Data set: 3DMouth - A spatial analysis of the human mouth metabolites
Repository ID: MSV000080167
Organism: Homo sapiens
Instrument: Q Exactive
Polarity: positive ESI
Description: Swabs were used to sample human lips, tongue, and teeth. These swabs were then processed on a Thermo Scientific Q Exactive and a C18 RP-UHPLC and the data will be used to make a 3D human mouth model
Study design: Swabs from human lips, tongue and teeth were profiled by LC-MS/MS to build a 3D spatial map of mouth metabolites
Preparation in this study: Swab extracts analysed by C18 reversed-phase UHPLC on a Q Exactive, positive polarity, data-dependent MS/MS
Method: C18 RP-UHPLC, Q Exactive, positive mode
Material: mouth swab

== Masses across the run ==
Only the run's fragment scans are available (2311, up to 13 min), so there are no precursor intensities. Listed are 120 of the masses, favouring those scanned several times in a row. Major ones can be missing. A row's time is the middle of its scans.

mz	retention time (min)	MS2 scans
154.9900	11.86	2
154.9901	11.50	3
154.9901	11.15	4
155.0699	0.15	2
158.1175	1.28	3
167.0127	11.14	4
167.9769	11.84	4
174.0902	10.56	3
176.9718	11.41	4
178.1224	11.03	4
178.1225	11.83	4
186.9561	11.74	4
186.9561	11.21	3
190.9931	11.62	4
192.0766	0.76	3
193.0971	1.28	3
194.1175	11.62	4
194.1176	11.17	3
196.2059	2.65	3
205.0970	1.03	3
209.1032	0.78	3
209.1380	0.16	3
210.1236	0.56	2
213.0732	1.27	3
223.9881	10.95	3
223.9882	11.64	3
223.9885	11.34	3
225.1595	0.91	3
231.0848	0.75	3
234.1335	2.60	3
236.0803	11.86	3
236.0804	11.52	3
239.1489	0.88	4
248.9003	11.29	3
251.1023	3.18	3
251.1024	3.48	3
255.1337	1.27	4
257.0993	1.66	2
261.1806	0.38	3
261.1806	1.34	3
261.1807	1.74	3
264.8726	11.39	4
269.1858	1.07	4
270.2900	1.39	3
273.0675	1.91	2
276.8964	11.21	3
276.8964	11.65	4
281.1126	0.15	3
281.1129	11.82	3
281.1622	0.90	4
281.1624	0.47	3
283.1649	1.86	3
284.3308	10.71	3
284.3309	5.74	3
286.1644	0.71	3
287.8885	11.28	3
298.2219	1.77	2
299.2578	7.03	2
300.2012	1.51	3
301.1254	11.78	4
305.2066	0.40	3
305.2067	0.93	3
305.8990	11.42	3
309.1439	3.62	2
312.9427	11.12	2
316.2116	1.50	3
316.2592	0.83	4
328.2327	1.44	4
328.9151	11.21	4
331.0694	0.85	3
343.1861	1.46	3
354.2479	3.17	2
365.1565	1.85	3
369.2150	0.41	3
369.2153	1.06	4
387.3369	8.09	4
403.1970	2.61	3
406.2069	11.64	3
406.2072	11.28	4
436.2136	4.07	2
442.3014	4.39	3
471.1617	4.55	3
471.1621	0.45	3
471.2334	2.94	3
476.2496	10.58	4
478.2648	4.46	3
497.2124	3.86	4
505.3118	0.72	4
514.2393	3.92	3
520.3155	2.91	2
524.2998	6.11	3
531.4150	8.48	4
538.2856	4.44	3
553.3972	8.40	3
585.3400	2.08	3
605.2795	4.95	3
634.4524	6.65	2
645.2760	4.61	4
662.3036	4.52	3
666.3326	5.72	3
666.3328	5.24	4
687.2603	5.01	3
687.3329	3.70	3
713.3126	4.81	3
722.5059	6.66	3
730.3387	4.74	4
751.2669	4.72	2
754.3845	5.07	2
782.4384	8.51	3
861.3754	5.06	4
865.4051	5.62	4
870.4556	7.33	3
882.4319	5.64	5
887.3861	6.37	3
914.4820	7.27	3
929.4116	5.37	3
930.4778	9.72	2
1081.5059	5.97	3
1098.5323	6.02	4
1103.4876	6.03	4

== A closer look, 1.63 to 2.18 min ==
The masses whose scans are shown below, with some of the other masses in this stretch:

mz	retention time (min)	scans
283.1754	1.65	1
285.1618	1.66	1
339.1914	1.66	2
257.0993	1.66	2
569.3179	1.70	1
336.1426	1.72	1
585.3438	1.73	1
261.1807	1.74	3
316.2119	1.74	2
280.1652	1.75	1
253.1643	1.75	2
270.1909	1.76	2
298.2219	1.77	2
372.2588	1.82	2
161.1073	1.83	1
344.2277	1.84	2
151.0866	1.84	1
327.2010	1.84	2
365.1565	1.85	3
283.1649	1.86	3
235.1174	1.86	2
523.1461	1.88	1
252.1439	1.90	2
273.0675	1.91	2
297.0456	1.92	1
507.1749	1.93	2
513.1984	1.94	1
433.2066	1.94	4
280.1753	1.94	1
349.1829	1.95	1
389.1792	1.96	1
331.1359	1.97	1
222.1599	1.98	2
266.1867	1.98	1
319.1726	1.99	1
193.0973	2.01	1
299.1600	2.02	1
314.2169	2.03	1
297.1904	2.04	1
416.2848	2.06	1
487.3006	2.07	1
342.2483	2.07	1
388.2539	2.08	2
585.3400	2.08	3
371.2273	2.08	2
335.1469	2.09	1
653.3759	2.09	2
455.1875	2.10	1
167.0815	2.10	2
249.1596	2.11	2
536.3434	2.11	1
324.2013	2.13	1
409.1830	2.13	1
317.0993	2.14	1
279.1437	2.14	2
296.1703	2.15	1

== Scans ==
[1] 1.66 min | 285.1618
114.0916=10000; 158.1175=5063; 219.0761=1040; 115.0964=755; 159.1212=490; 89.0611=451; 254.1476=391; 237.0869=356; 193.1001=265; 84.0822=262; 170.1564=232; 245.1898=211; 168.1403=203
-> Candidate ion formulas, none certain: C14H25N2O2S+, score 0.19.

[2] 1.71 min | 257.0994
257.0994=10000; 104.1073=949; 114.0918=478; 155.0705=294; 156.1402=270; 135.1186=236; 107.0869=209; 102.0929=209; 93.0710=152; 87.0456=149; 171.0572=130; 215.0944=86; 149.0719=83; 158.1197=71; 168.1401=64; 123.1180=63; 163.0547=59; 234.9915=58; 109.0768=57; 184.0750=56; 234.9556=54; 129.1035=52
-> Best ion formula, uncertain: C10H18NaO6+. This ion alone may not settle the call.

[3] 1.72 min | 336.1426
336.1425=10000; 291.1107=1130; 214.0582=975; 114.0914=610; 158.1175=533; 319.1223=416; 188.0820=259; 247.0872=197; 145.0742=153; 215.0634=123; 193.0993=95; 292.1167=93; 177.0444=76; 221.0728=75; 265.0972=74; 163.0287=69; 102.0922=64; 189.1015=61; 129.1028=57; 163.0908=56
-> Probably not a sample metabolite as such: calcium adduct ion, CaC17H28O2S+.

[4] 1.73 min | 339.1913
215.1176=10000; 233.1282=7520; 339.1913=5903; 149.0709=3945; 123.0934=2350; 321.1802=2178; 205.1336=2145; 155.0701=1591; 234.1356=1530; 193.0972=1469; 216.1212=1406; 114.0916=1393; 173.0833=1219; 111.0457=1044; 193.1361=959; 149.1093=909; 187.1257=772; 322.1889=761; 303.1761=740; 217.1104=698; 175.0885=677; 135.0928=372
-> Ion C17H27N2O5+, likely [M+H]+ of C17H26N2O5; structure open. This scan alone may not settle the call.
Fragment ions: 114.0916: C6H12NO+; 149.0709: C8H9N2O+; 173.0833: C11H11NO+•; 193.0972: C10H13N2O2+; 205.1336: C12H17N2O+; 233.1282: C13H17N2O2+; 234.1356: C10H20NO5+; 321.1802: C17H25N2O4+ (H2O lost); 339.1913: C17H27N2O5+ (precursor)

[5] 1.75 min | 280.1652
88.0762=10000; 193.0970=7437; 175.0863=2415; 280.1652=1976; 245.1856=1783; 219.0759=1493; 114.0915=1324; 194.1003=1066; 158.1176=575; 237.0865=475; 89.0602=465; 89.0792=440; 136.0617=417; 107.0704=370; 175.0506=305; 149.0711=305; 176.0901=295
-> Best ion formula, uncertain: C14H22N3O3+.
Fragment ions: 88.0762: C4H10NO+; 114.0915: C6H12NO+; 158.1176: C8H16NO2+; 175.0863: C10H11N2O+; 193.0970: C10H13N2O2+ (C4H9NO lost); 280.1652: C14H22N3O3+ (precursor)

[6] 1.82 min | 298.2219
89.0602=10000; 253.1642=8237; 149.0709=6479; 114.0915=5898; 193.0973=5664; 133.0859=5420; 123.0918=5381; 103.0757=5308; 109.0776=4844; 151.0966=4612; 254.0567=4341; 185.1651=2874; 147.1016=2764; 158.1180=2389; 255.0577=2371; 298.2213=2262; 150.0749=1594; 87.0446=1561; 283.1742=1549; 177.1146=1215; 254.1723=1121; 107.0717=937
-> Best ion formula, uncertain: C13H32NO6+. This scan alone may not settle the call.
Fragment ions: 87.0446: C4H7O2+; 89.0602: C4H9O2+; 103.0757: C5H11O2+; 107.0717: C4H11O3+; 133.0859: C6H13O3+; 147.1016: C7H15O3+; 151.0966: C6H15O4+; 158.1180: C8H16NO2+; 253.1642: C11H25O6+ (C2H7N lost); 298.2213: C13H32NO6+ (precursor)

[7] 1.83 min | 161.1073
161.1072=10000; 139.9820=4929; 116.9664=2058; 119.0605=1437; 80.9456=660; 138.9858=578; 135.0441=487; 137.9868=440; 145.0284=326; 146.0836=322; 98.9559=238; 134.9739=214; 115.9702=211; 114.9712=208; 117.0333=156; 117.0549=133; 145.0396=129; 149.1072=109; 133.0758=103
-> Best ion formula, uncertain: C10H13N2+. The call may need more than this one scan.

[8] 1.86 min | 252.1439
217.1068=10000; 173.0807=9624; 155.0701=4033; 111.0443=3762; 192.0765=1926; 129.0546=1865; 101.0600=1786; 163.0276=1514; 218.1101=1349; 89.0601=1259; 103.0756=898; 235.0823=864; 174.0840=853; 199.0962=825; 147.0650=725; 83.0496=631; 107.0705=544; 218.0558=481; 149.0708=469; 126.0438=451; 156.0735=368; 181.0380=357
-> Tentatively 6-[2-(2-hydroxyethoxy)ethoxy]-6-oxohexanoic acid, O=C(O)CCCCC(=O)OCCOCCO or a related isomer (C10H18O6, [M+NH4]+).
Fragment ions: 83.0496: C5H7O+; 89.0601: C4H9O2+; 101.0600: C5H9O2+; 103.0756: C5H11O2+; 107.0705: C4H11O3+; 111.0443: C6H7O2+; 129.0546: C6H9O3+; 147.0650: C6H11O4+; 173.0807: C8H13O4+; 199.0962: C10H15O4+ (2 H2O + NH3 lost); 217.1068: C10H17O5+ (H2O + NH3 lost)
Possible structures for C10H18O6 [M+NH4]+ (probability): 6-[2-(2-hydroxyethoxy)ethoxy]-6-oxohexanoic acid, O=C(O)CCCCC(=O)OCCOCCO, p=0.41; bis(2-hydroxyethyl) hexanedioate, O=C(CCCCC(=O)OCCO)OCCO, p=0.22; bis(2-hydroxyethyl) 3-methylpentanedioate, CC(CC(=O)OCCO)CC(=O)OCCO, p=0.04; something else, p=0.33

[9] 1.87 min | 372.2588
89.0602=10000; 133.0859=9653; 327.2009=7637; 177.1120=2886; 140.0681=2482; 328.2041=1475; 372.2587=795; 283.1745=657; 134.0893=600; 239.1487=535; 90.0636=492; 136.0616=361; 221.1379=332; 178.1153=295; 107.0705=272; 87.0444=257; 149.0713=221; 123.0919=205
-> Ion C16H38NO8+, likely [M+NH4]+ of C16H34O8; structure open. Class: Organooxygen compounds.
Fragment ions: 89.0602: C4H9O2+; 133.0859: C6H13O3+; 177.1120: C8H17O4+; 239.1487: C10H23O6+; 283.1745: C12H27O7+ (C4H11NO lost); 327.2009: C14H31O8+ (C2H7N lost); 372.2587: C16H38NO8+ (precursor)

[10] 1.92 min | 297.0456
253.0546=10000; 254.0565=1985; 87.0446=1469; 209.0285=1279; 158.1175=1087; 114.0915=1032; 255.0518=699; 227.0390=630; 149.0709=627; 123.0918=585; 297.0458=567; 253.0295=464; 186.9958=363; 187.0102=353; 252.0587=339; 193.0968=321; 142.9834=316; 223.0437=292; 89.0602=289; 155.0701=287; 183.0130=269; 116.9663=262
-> Small ions: 87.0446 C4H7O2+.

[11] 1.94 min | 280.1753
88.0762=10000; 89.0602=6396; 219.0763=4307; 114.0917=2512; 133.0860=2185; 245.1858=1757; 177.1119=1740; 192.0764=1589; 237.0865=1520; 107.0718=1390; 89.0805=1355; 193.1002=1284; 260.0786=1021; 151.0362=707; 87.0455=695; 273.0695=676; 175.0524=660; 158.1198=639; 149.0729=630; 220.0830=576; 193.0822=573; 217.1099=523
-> Best ion formula, uncertain: C12H26NO6+. This scan alone may not settle the call.
Fragment ions: 89.0602: C4H9O2+; 133.0860: C6H13O3+; 177.1119: C8H17O4+

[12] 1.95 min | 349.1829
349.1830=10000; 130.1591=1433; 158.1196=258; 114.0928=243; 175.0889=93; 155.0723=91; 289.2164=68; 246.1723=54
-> Ion formula C14H30NaO8+; adduct and structure open. This ion alone may not settle the call.

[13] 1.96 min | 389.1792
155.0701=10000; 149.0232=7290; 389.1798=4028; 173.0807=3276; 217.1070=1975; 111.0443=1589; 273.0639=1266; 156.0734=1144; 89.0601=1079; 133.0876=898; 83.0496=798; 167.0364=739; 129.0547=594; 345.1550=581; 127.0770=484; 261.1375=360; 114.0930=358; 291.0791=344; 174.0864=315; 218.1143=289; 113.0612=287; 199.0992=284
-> Tentatively 1,4,7,14,17-pentaoxacyclotricosane-8,13,18,23-tetrone, O=C1CCCCC(=O)OCCOC(=O)CCCCC(=O)OCCOCCO1 (C18H28O9, [M+H]+).
Fragment ions: 83.0496: C5H7O+; 89.0601: C4H9O2+; 111.0443: C6H7O2+; 129.0547: C6H9O3+; 149.0232: C8H5O3+; 173.0807: C8H13O4+; 217.1070: C10H17O5+; 345.1550: C16H25O8+ (C2H4O lost); 389.1798: C18H29O9+ (precursor)
Possible structures for C18H28O9 [M+H]+ (probability): 1,4,7,14,17-pentaoxacyclotricosane-8,13,18,23-tetrone, O=C1CCCCC(=O)OCCOC(=O)CCCCC(=O)OCCOCCO1, p=0.64; something else, p=0.36

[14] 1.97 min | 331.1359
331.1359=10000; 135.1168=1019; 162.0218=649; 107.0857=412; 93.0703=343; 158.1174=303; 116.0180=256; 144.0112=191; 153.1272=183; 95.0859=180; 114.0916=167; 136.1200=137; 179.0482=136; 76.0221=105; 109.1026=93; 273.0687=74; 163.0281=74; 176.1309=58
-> Ion C13H24NaO8+, likely [M+Na]+ of C13H24O8; structure open. This ion alone may not settle the call.
Fragment ions: 93.0703: C7H9+; 95.0859: C7H11+; 107.0857: C8H11+; 135.1168: C10H15+; 153.1272: C10H17O+; 331.1359: C13H24NaO8+ (precursor)

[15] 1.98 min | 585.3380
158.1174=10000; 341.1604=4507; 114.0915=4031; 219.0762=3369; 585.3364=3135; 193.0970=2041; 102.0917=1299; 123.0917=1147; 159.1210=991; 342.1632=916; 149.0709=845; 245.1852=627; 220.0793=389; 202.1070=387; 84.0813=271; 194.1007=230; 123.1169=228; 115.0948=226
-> Small ions: 123.0917 C7H11N2+. Candidate ion formulas, none certain: C29H49N2O10+, score 0.11.

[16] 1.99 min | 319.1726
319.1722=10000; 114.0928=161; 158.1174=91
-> Ion formula C13H28NaO7+; adduct and structure open. This ion alone may not settle the call.

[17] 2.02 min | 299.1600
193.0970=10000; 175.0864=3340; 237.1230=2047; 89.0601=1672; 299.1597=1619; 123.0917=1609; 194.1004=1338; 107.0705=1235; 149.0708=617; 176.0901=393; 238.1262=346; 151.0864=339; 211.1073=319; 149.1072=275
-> Best ion formula, uncertain: C14H23N2O5+.
Fragment ions: 89.0601: C4H9O2+; 107.0705: C4H11O3+; 123.0917: C7H11N2+; 149.0708: C8H9N2O+; 193.0970: C10H13N2O2+; 237.1230: C12H17N2O3+ (C2H6O2 lost); 299.1597: C14H23N2O5+ (precursor)

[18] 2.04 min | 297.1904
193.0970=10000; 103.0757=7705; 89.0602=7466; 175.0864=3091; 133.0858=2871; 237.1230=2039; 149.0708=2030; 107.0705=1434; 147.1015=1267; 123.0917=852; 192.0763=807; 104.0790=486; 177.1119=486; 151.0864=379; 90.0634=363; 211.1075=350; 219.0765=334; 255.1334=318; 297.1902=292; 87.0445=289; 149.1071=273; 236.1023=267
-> Ion formula C13H29O7+; adduct and structure open.
Fragment ions: 89.0602: C4H9O2+; 103.0757: C5H11O2+; 107.0705: C4H11O3+; 133.0858: C6H13O3+; 147.1015: C7H15O3+; 177.1119: C8H17O4+; 297.1902: C13H29O7+ (precursor)

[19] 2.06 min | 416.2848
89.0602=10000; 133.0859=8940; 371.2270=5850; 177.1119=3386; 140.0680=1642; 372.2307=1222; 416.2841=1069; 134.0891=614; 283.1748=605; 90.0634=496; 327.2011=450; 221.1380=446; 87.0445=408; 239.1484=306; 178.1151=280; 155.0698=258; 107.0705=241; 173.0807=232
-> Ion C18H42NO9+, likely [M+NH4]+ of C18H38O9; structure open. Class: Organooxygen compounds.
Fragment ions: 87.0445: C4H7O2+; 89.0602: C4H9O2+; 133.0859: C6H13O3+; 177.1119: C8H17O4+; 221.1380: C10H21O5+; 283.1748: C12H27O7+; 327.2011: C14H31O8+ (C4H11NO lost); 371.2270: C16H35O9+ (C2H7N lost); 416.2841: C18H42NO9+ (precursor)
Possible structures for C18H38O9 [M+NH4]+ (probability): 3,6,9,12,15,18,21,24-octaoxahexacosan-1-ol, CCOCCOCCOCCOCCOCCOCCOCCOCCO, p=0.41; something else, p=0.59

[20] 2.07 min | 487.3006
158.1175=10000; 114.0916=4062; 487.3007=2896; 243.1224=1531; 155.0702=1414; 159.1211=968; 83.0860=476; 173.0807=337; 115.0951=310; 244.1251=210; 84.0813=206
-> Candidate ion formulas, none certain: C24H43N2O8+, score 0.30.

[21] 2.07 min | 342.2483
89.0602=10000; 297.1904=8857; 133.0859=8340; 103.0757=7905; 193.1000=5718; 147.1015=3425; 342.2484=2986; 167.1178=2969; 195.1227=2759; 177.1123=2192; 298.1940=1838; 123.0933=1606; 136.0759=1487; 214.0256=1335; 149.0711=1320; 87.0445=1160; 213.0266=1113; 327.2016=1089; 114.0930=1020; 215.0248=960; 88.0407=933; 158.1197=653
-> Ion C15H36NO7+, likely [M+NH4]+ of C15H32O7; structure open. This scan alone may not settle the call.
Fragment ions: 87.0445: C4H7O2+; 89.0602: C4H9O2+; 103.0757: C5H11O2+; 133.0859: C6H13O3+; 147.1015: C7H15O3+; 177.1123: C8H17O4+; 195.1227: C8H19O5+; 297.1904: C13H29O7+ (C2H7N lost); 342.2484: C15H36NO7+ (precursor)

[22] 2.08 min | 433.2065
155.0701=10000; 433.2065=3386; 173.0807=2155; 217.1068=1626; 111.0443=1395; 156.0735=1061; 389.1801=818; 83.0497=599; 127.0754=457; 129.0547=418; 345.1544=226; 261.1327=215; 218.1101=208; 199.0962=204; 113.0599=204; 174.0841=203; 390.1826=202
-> Tentatively 1,4,7,14,17,20-hexaoxacyclohexacosane-8,13,21,26-tetrone, O=C1CCCCC(=O)OCCOCCOC(=O)CCCCC(=O)OCCOCCO1 (C20H32O10, [M+H]+). Class: Carboxylic acids and derivatives.
Fragment ions: 83.0497: C5H7O+; 111.0443: C6H7O2+; 127.0754: C7H11O2+; 129.0547: C6H9O3+; 173.0807: C8H13O4+; 217.1068: C10H17O5+; 389.1801: C18H29O9+ (C2H4O lost); 433.2065: C20H33O10+ (precursor)
Possible structures for C20H32O10 [M+H]+ (probability): 1,4,7,14,17,20-hexaoxacyclohexacosane-8,13,21,26-tetrone, O=C1CCCCC(=O)OCCOCCOC(=O)CCCCC(=O)OCCOCCO1, p=0.67; something else, p=0.33

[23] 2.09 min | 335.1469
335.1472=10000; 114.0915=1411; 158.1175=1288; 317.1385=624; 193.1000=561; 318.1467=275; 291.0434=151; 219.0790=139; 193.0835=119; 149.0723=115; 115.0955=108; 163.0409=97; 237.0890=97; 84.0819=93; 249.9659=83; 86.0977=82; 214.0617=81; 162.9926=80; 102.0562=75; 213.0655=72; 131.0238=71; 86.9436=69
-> Ion formula C13H28KO7+; adduct and structure open. This ion alone may not settle the call.

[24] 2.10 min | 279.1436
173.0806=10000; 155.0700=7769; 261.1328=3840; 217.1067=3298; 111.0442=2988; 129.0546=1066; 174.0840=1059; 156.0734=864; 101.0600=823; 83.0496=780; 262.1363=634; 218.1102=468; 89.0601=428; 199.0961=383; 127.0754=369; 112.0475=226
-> Tentatively O=C(CCCCC(=O)OCCOCCO)OCCO or a related isomer (C12H22O7, [M+H]+). Class: Fatty Acyls.
Fragment ions: 83.0496: C5H7O+; 89.0601: C4H9O2+; 101.0600: C5H9O2+; 111.0442: C6H7O2+; 129.0546: C6H9O3+; 173.0806: C8H13O4+; 217.1067: C10H17O5+ (C2H6O2 lost); 261.1328: C12H21O6+ (H2O lost)
Possible structures for C12H22O7 [M+H]+ (probability): O=C(CCCCC(=O)OCCOCCO)OCCO, p=0.27; 6-[2-[2-(2-hydroxyethoxy)ethoxy]ethoxy]-6-oxohexanoic acid, O=C(O)CCCCC(=O)OCCOCCOCCO, p=0.03; something else, p=0.70

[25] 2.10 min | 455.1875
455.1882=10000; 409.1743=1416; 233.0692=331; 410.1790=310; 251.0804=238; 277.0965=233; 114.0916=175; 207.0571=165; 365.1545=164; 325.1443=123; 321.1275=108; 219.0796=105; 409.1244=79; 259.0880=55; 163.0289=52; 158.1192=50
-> Ion formula C20H32NaO10+; adduct and structure open. This ion alone may not settle the call.

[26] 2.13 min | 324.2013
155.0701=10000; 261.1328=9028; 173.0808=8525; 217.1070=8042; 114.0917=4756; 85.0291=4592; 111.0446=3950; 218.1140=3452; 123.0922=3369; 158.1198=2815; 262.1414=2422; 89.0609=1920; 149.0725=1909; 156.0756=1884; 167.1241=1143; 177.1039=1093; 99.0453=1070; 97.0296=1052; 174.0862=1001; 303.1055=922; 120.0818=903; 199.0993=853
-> Ion formula C14H30NO7+; adduct and structure open. This scan alone may not settle the call.
Fragment ions: 85.0291: C4H5O2+; 89.0609: C4H9O2+; 97.0296: C5H5O2+; 99.0453: C5H7O2+; 111.0446: C6H7O2+; 173.0808: C8H13O4+; 261.1328: C12H21O6+

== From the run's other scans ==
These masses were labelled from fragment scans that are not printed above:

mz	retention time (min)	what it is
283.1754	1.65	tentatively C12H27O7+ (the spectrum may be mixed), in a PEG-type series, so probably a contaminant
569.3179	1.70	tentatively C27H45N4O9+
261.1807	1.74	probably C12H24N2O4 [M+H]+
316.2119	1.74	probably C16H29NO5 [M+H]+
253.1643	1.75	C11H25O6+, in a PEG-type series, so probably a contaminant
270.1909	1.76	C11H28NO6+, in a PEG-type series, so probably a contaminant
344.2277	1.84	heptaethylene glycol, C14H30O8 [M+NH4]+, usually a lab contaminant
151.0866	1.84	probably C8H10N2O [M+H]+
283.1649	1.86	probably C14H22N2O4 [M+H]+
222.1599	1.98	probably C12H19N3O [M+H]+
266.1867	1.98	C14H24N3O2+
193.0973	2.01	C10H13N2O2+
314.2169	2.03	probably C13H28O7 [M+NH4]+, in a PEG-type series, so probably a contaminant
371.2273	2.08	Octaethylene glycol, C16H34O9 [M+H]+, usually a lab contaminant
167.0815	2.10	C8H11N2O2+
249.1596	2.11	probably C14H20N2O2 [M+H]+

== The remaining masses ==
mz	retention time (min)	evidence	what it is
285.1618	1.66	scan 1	unknown
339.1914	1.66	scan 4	probably C17H26N2O5 [M+H]+
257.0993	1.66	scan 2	tentatively C10H18NaO6+
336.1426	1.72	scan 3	probably a calcium adduct ion
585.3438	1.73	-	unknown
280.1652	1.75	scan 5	tentatively C14H22N3O3+
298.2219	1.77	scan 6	tentatively C13H32NO6+
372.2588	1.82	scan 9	probably C16H34O8 [M+NH4]+, in a PEG-type series, so probably a contaminant
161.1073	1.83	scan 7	tentatively C10H13N2+
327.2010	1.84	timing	probably [M+H]+ of the molecule that gives 344.2277 (heptaethylene glycol), usually a lab contaminant
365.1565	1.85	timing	probably [M+K]+ of the molecule that gives 344.2277 (heptaethylene glycol), usually a lab contaminant
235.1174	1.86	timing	probably [M+H]+ of the molecule that gives 252.1439 (C10H18O6), usually a lab contaminant
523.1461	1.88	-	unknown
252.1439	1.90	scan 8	tentatively 6-[2-(2-hydroxyethoxy)ethoxy]-6-oxohexanoic acid or an isomer, C10H18O6 [M+NH4]+, usually a lab contaminant
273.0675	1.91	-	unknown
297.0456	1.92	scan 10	unknown
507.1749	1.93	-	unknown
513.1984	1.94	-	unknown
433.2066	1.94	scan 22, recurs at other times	tentatively 1,4,7,14,17,20-hexaoxacyclohexacosane-8,13,21,26-tetrone, C20H32O10 [M+H]+, usually a lab contaminant (perhaps background, or a peak's tail)
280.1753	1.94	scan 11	tentatively C12H26NO6+
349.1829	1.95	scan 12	probably C14H30NaO8+
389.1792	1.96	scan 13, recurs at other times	tentatively 1,4,7,14,17-pentaoxacyclotricosane-8,13,18,23-tetrone, C18H28O9 [M+H]+, usually a lab contaminant (perhaps background, or a peak's tail)
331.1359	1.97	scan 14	probably C13H24O8 [M+Na]+
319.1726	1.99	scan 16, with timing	probably [M+Na]+ of the molecule that gives 314.2169 (C13H28O7), in a PEG-type series, so probably a contaminant
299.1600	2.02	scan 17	tentatively C14H23N2O5+
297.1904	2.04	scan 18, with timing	probably [M+H]+ of the molecule that gives 314.2169 (C13H28O7), in a PEG-type series, so probably a contaminant
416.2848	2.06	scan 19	probably C18H38O9 [M+NH4]+, in a PEG-type series, so probably a contaminant
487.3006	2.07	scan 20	unknown
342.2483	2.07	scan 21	probably C15H32O7 [M+NH4]+
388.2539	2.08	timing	probably [M+NH4]+ of the molecule that gives 371.2273 (Octaethylene glycol), usually a lab contaminant
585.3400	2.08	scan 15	unknown
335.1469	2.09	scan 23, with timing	probably [M+K]+ of the molecule that gives 314.2169 (C13H28O7), in a PEG-type series, so probably a contaminant
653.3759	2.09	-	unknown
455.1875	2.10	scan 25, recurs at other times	probably C20H32NaO10+ (perhaps background, or a peak's tail)
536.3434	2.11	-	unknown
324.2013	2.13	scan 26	probably C14H30NO7+
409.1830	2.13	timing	probably [M+K]+ of the molecule that gives 371.2273 (Octaethylene glycol), usually a lab contaminant
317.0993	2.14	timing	probably [M+K]+ of the molecule that gives 279.1437 (tentatively O=C(CCCCC(=O)OCCOCCO)OCCO or an isomer), usually a lab contaminant
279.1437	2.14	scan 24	tentatively O=C(CCCCC(=O)OCCOCCO)OCCO or an isomer, C12H22O7 [M+H]+, usually a lab contaminant
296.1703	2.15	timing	probably [M+NH4]+ of the molecule that gives 279.1437 (tentatively O=C(CCCCC(=O)OCCOCCO)OCCO or an isomer), usually a lab contaminant

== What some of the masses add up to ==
- At 1.84 min, 3 masses probably come from one molecule, heptaethylene glycol (C14H30O8), usually a lab contaminant: 344.2277 [M+NH4]+, 327.2010 [M+H]+ and 365.1565 [M+K]+.
- At 1.90 min, 2 masses probably come from one molecule, tentatively 6-[2-(2-hydroxyethoxy)ethoxy]-6-oxohexanoic acid or an isomer (C10H18O6), usually a lab contaminant: 252.1439 [M+NH4]+ and 235.1174 [M+H]+.
- At 2.03 min, 4 masses probably come from one molecule, C13H28O7, in a PEG-type series, so probably a contaminant: 314.2169 [M+NH4]+, 297.1904 [M+H]+, 319.1726 [M+Na]+ and 335.1469 [M+K]+.
- At 2.08 min, 3 masses probably come from one molecule, Octaethylene glycol (C16H34O9), usually a lab contaminant: 371.2273 [M+H]+, 388.2539 [M+NH4]+ and 409.1830 [M+K]+.
- At 2.14 min, 3 masses probably come from one molecule, tentatively O=C(CCCCC(=O)OCCOCCO)OCCO or an isomer (C12H22O7), usually a lab contaminant: 279.1437 [M+H]+, 296.1703 [M+NH4]+ and 317.0993 [M+K]+.